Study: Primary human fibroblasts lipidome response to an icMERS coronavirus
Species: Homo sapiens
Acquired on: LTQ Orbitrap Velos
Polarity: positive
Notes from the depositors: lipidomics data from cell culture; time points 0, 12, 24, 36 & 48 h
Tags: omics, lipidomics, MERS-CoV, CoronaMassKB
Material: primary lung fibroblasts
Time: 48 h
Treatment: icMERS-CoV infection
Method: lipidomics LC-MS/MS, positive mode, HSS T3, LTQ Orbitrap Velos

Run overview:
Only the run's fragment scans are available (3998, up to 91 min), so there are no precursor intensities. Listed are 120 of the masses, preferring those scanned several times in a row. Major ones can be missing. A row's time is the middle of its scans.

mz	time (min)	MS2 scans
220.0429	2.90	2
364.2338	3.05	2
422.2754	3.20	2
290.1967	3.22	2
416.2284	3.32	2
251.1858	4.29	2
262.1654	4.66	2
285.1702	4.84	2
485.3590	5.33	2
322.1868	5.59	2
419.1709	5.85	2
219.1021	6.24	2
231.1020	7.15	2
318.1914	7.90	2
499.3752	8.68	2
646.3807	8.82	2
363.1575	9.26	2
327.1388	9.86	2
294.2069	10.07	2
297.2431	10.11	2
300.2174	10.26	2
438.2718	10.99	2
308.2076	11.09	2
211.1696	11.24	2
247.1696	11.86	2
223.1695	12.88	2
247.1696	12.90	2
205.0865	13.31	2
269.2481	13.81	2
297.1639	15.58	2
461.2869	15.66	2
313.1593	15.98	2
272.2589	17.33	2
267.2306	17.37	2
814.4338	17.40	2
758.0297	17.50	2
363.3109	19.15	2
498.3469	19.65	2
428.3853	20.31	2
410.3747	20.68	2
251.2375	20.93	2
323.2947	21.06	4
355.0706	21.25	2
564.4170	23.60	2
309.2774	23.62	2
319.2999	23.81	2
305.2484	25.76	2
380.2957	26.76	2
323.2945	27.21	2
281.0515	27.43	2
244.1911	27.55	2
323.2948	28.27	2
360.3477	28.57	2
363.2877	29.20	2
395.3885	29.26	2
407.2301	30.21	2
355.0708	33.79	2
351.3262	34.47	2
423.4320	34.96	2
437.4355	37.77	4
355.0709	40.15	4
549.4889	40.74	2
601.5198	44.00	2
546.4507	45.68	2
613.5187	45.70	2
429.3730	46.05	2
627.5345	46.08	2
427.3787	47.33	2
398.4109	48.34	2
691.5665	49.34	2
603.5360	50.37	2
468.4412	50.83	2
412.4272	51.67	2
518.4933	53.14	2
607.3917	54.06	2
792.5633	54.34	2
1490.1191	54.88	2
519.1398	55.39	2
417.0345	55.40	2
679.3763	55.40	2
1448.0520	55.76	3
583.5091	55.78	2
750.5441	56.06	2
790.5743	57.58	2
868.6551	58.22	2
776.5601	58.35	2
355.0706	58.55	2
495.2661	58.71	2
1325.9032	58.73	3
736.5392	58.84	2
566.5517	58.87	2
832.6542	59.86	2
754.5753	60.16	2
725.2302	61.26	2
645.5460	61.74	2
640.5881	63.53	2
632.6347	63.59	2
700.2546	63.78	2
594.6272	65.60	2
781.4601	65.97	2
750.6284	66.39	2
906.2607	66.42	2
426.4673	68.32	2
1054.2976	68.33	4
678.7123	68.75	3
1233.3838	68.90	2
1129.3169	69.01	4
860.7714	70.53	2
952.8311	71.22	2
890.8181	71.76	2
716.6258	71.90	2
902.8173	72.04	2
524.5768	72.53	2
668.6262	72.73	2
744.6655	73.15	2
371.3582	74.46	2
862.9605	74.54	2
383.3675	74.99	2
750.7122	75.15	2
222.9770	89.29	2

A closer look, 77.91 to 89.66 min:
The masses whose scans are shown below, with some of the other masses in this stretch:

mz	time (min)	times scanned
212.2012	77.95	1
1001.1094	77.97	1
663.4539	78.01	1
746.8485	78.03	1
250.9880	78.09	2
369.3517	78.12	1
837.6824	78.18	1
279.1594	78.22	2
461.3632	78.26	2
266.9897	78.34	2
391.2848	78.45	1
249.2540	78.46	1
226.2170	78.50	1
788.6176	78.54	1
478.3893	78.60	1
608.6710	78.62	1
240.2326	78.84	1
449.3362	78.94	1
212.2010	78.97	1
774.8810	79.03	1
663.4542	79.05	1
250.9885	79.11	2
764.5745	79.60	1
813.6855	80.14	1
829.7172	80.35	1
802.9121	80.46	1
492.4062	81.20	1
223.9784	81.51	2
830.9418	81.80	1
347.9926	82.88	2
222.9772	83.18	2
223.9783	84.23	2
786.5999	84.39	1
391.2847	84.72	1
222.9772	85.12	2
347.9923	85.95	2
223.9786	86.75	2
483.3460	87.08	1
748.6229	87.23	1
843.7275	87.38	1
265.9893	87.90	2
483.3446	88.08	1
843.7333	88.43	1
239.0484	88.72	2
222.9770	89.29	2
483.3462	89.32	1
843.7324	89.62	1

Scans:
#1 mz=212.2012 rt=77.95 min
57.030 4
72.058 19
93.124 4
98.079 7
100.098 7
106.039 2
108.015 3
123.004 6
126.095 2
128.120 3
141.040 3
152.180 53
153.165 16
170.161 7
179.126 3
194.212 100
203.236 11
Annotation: Ion formula probably C13H26NO+. Some main peaks are unassigned, so the spectrum may be mixed.

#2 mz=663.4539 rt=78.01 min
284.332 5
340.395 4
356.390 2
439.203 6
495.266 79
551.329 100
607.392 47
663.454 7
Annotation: Likely Tris(2,4-di-tert-butylphenyl)phosphate, CC(C)(C)c1ccc(OP(=O)(Oc2ccc(C(C)(C)C)cc2C(C)(C)C)Oc2ccc(C(C)(C)C)cc2C(C)(C)C)c(C(C)(C)C)c1 (C42H63O4P, [M+H]+). Confidence 0.80. Likely class: Organic phosphoric acids and derivatives.
Fragment ions:
439.203 C26H32O4P+
495.266 C30H40O4P+
551.329 C34H48O4P+
607.392 C38H56O4P+ (loss of C4H8)
663.454 C42H64O4P+ precursor
Structure candidates for C42H63O4P [M+H]+, most likely first:
Tris(2,4-di-tert-butylphenyl)phosphate, CC(C)(C)c1ccc(OP(=O)(Oc2ccc(C(C)(C)C)cc2C(C)(C)C)Oc2ccc(C(C)(C)C)cc2C(C)(C)C)c(C(C)(C)C)c1 0.80
tris(3,5-ditert-butylphenyl) phosphate, CC(C)(C)c1cc(OP(=O)(Oc2cc(C(C)(C)C)cc(C(C)(C)C)c2)Oc2cc(C(C)(C)C)cc(C(C)(C)C)c2)cc(C(C)(C)C)c1 0.04
not listed 0.16

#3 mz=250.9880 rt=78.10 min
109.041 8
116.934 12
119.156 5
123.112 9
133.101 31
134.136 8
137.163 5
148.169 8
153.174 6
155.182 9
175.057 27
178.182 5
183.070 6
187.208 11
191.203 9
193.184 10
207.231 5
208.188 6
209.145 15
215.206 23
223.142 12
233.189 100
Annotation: Reads as inorganic or metal-containing ion. A better scan would help confirm this. Confidence 0.78.

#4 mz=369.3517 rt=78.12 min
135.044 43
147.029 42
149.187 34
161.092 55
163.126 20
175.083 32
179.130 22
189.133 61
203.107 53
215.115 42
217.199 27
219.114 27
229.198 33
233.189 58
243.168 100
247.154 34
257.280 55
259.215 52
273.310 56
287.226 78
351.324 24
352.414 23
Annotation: Ion formula C27H45+; adduct and structure open. A better scan would help confirm this. Some main peaks are unassigned, so the spectrum may be mixed.

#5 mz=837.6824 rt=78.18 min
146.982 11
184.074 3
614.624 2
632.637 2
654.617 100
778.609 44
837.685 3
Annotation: Likely the lipid SM 42:1;O2 (C47H95N2O6P, [M+Na]+). Confidence 0.83.
Fragment ions:
146.982 C2H5NaO4P+
778.609 C44H86NNaO6P+ (loss of C3H9N)
837.685 C47H95N2NaO6P+ precursor

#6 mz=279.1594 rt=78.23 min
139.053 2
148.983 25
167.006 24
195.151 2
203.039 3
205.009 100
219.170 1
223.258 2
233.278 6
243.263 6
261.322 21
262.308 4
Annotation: Ion formula C16H23O4+; adduct and structure open. A better scan would help confirm this. Some main peaks are unassigned, so the spectrum may be mixed.

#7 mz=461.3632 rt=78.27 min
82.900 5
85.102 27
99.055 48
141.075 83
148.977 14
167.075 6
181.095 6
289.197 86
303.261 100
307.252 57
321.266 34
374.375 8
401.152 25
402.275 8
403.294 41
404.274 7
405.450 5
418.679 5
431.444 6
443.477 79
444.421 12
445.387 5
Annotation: Ion formula C29H49O4+; adduct and structure open. A better scan would help confirm this. Some main peaks are unassigned, so the spectrum may be mixed.

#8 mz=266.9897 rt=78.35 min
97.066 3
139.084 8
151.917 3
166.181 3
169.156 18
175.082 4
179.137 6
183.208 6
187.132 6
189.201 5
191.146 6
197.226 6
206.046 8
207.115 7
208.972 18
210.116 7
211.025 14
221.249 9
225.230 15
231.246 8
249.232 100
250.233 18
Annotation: Reads as inorganic or metal-containing ion. A better scan would help confirm this. Confidence 0.78.

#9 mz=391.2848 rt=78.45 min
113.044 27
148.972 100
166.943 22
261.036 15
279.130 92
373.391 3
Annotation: Ion formula probably C24H39O4+. A better scan would help confirm this. Some main peaks are unassigned, so the spectrum may be mixed.

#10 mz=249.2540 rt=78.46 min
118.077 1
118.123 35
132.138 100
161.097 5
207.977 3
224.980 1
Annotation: Fragments with one fitting formula: 132.138 C7H18NO+, 118.123 C6H16NO+.

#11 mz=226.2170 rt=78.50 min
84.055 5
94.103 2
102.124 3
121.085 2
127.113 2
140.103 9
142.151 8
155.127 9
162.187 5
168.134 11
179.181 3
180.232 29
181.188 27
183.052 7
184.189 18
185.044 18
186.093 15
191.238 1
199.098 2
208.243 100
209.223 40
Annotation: Ion formula probably C14H28NO+. Another ion of the same compound would help confirm this. Some main peaks are unassigned, so the spectrum may be mixed.

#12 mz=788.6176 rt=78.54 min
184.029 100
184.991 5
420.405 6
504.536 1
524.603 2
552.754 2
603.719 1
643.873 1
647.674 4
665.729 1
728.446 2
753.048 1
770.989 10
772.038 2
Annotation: Ion formula probably C44H87NO8P+. Confidence 0.77.
Fragment ions:
184.029 C8H9O3P+•

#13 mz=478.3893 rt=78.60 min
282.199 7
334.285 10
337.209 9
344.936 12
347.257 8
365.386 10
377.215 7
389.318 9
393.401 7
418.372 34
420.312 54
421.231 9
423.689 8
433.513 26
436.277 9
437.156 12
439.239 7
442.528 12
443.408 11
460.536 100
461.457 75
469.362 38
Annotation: Ion formula probably C29H52NO4+. Some main peaks are unassigned, so the spectrum may be mixed.

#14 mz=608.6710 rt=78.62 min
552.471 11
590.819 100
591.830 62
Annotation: Ion formula probably C41H86NO+.

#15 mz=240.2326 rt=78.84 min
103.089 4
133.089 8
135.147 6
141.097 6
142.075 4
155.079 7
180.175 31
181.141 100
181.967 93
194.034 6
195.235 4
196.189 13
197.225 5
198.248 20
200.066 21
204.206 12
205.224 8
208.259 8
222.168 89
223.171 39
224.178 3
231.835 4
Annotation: Ion formula probably C15H30NO+. Some main peaks are unassigned, so the spectrum may be mixed.

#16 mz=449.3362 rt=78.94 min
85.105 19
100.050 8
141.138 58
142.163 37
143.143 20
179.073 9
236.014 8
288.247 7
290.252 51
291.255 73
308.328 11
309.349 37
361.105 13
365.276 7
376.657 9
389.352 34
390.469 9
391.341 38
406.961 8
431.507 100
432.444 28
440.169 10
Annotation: Fragments with one fitting formula: 143.143 C9H19O+, 100.050 C3H6N3O+.

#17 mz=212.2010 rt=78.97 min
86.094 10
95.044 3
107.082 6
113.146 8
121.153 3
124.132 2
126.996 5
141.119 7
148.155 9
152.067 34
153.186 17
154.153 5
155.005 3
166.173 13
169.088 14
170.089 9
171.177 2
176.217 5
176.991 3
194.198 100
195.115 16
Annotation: Ion formula probably C13H26NO+. A better scan would help confirm this. Some main peaks are unassigned, so the spectrum may be mixed.

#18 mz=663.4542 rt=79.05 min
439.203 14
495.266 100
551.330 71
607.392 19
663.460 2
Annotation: Likely Tris(2,4-di-tert-butylphenyl)phosphate, CC(C)(C)c1ccc(OP(=O)(Oc2ccc(C(C)(C)C)cc2C(C)(C)C)Oc2ccc(C(C)(C)C)cc2C(C)(C)C)c(C(C)(C)C)c1 (C42H63O4P, [M+H]+). Confidence 0.80. Likely class: Organic phosphoric acids and derivatives.
Fragment ions:
439.203 C26H32O4P+
495.266 C30H40O4P+
551.330 C34H48O4P+
607.392 C38H56O4P+ (loss of C4H8)
663.460 C42H64O4P+ precursor
Structure candidates for C42H63O4P [M+H]+, most likely first:
Tris(2,4-di-tert-butylphenyl)phosphate, CC(C)(C)c1ccc(OP(=O)(Oc2ccc(C(C)(C)C)cc2C(C)(C)C)Oc2ccc(C(C)(C)C)cc2C(C)(C)C)c(C(C)(C)C)c1 0.80
tris(3,5-ditert-butylphenyl) phosphate, CC(C)(C)c1cc(OP(=O)(Oc2cc(C(C)(C)C)cc(C(C)(C)C)c2)Oc2cc(C(C)(C)C)cc(C(C)(C)C)c2)cc(C(C)(C)C)c1 0.04
not listed 0.16

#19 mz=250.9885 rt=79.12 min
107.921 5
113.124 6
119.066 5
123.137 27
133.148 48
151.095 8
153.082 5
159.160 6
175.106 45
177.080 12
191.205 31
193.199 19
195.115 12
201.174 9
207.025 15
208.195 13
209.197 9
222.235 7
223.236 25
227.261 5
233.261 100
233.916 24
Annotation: Reads as inorganic or metal-containing ion. A better scan would help confirm this. Confidence 0.78.

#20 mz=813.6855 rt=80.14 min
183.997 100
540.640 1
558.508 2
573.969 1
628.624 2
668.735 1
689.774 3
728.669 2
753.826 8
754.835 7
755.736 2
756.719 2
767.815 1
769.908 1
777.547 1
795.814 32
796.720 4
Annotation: Ion formula probably C47H94N2O6P+. Some main peaks are unassigned, so the spectrum may be mixed.

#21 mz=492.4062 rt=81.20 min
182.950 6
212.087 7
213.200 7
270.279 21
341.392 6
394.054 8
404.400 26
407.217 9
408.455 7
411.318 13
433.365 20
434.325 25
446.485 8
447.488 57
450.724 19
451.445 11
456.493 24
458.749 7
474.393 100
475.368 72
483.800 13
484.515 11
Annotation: Ion formula probably C30H54NO4+.

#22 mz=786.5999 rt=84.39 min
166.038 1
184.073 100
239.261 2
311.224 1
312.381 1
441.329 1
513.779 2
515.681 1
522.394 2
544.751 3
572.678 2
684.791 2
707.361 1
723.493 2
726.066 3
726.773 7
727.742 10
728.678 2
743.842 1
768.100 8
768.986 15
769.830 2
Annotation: phosphatidylcholine; PC 36:2; C44H84NO8P; [M+H]+. Sum composition; the individual chains are not resolved.
Fragment ions:
184.073 C5H15NO4P+

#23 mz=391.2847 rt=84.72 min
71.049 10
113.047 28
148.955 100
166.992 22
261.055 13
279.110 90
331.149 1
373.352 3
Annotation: Ion formula probably C24H39O4+. Some main peaks are unassigned, so the spectrum may be mixed.

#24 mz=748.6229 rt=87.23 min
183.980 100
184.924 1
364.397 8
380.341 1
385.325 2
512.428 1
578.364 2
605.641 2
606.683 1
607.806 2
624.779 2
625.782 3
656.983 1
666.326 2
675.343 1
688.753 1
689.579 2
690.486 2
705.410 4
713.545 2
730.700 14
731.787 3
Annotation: Ion formula probably C42H87NO7P+.

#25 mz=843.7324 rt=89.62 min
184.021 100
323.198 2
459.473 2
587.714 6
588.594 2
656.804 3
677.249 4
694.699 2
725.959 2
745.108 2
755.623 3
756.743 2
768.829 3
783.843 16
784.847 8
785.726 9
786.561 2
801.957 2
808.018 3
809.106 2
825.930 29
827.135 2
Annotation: Ion formula probably C49H100N2O6P+. Some main peaks are unassigned, so the spectrum may be mixed.

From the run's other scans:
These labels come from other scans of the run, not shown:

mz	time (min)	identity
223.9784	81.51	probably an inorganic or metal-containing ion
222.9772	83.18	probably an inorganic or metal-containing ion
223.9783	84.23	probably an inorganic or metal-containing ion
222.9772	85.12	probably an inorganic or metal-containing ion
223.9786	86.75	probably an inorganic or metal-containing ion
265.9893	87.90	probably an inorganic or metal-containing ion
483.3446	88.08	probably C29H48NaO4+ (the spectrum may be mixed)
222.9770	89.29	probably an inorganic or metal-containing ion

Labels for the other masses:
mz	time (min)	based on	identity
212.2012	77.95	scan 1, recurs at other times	tentatively C13H26NO+ (the spectrum may be mixed) (perhaps background, or a peak's tail)
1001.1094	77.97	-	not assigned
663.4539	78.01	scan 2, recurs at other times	likely Tris(2,4-di-tert-butylphenyl)phosphate, C42H63O4P [M+H]+, usually a lab contaminant (perhaps background, or a peak's tail)
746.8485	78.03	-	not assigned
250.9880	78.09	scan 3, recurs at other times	probably an inorganic or metal-containing ion (perhaps background, or a peak's tail)
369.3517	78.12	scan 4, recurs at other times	probably C27H45+ (the spectrum may be mixed) (perhaps background, or a peak's tail)
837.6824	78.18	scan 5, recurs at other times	likely SM 42:1;O2, C47H95N2O6P [M+Na]+ (perhaps background, or a peak's tail)
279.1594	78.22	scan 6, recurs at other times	probably C16H23O4+ (the spectrum may be mixed) (perhaps background, or a peak's tail)
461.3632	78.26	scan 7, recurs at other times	probably C29H49O4+ (the spectrum may be mixed) (perhaps background, or a peak's tail)
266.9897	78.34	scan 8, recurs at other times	probably an inorganic or metal-containing ion (perhaps background, or a peak's tail)
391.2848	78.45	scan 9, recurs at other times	tentatively C24H39O4+ (the spectrum may be mixed) (perhaps background, or a peak's tail)
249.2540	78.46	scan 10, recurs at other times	not assigned (perhaps background, or a peak's tail)
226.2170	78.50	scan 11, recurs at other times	tentatively C14H28NO+ (the spectrum may be mixed) (perhaps background, or a peak's tail)
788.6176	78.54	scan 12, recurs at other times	tentatively C44H87NO8P+ (perhaps background, or a peak's tail)
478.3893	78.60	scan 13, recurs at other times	tentatively C29H52NO4+ (the spectrum may be mixed) (perhaps background, or a peak's tail)
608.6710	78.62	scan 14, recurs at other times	tentatively C41H86NO+ (perhaps background, or a peak's tail)
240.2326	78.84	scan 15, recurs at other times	tentatively C15H30NO+ (the spectrum may be mixed) (perhaps background, or a peak's tail)
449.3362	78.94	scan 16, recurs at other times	not assigned (perhaps background, or a peak's tail)
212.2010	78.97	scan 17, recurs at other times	tentatively C13H26NO+ (the spectrum may be mixed) (perhaps background, or a peak's tail)
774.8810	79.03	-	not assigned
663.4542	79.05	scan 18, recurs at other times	likely Tris(2,4-di-tert-butylphenyl)phosphate, C42H63O4P [M+H]+, usually a lab contaminant (perhaps background, or a peak's tail)
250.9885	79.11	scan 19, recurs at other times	probably an inorganic or metal-containing ion (perhaps background, or a peak's tail)
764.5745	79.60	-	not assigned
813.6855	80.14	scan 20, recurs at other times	tentatively C47H94N2O6P+ (the spectrum may be mixed) (perhaps background, or a peak's tail)
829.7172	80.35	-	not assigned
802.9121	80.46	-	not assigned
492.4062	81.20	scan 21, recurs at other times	tentatively C30H54NO4+ (perhaps background, or a peak's tail)
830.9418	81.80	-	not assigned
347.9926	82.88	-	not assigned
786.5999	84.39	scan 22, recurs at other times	PC 36:2, C44H84NO8P [M+H]+ (perhaps background, or a peak's tail)
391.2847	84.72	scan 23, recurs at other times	tentatively C24H39O4+ (the spectrum may be mixed) (perhaps background, or a peak's tail)
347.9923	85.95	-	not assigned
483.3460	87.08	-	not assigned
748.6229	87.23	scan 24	tentatively C42H87NO7P+
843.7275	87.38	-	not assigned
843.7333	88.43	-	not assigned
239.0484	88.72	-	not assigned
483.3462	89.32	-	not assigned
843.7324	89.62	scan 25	tentatively C49H100N2O6P+ (the spectrum may be mixed)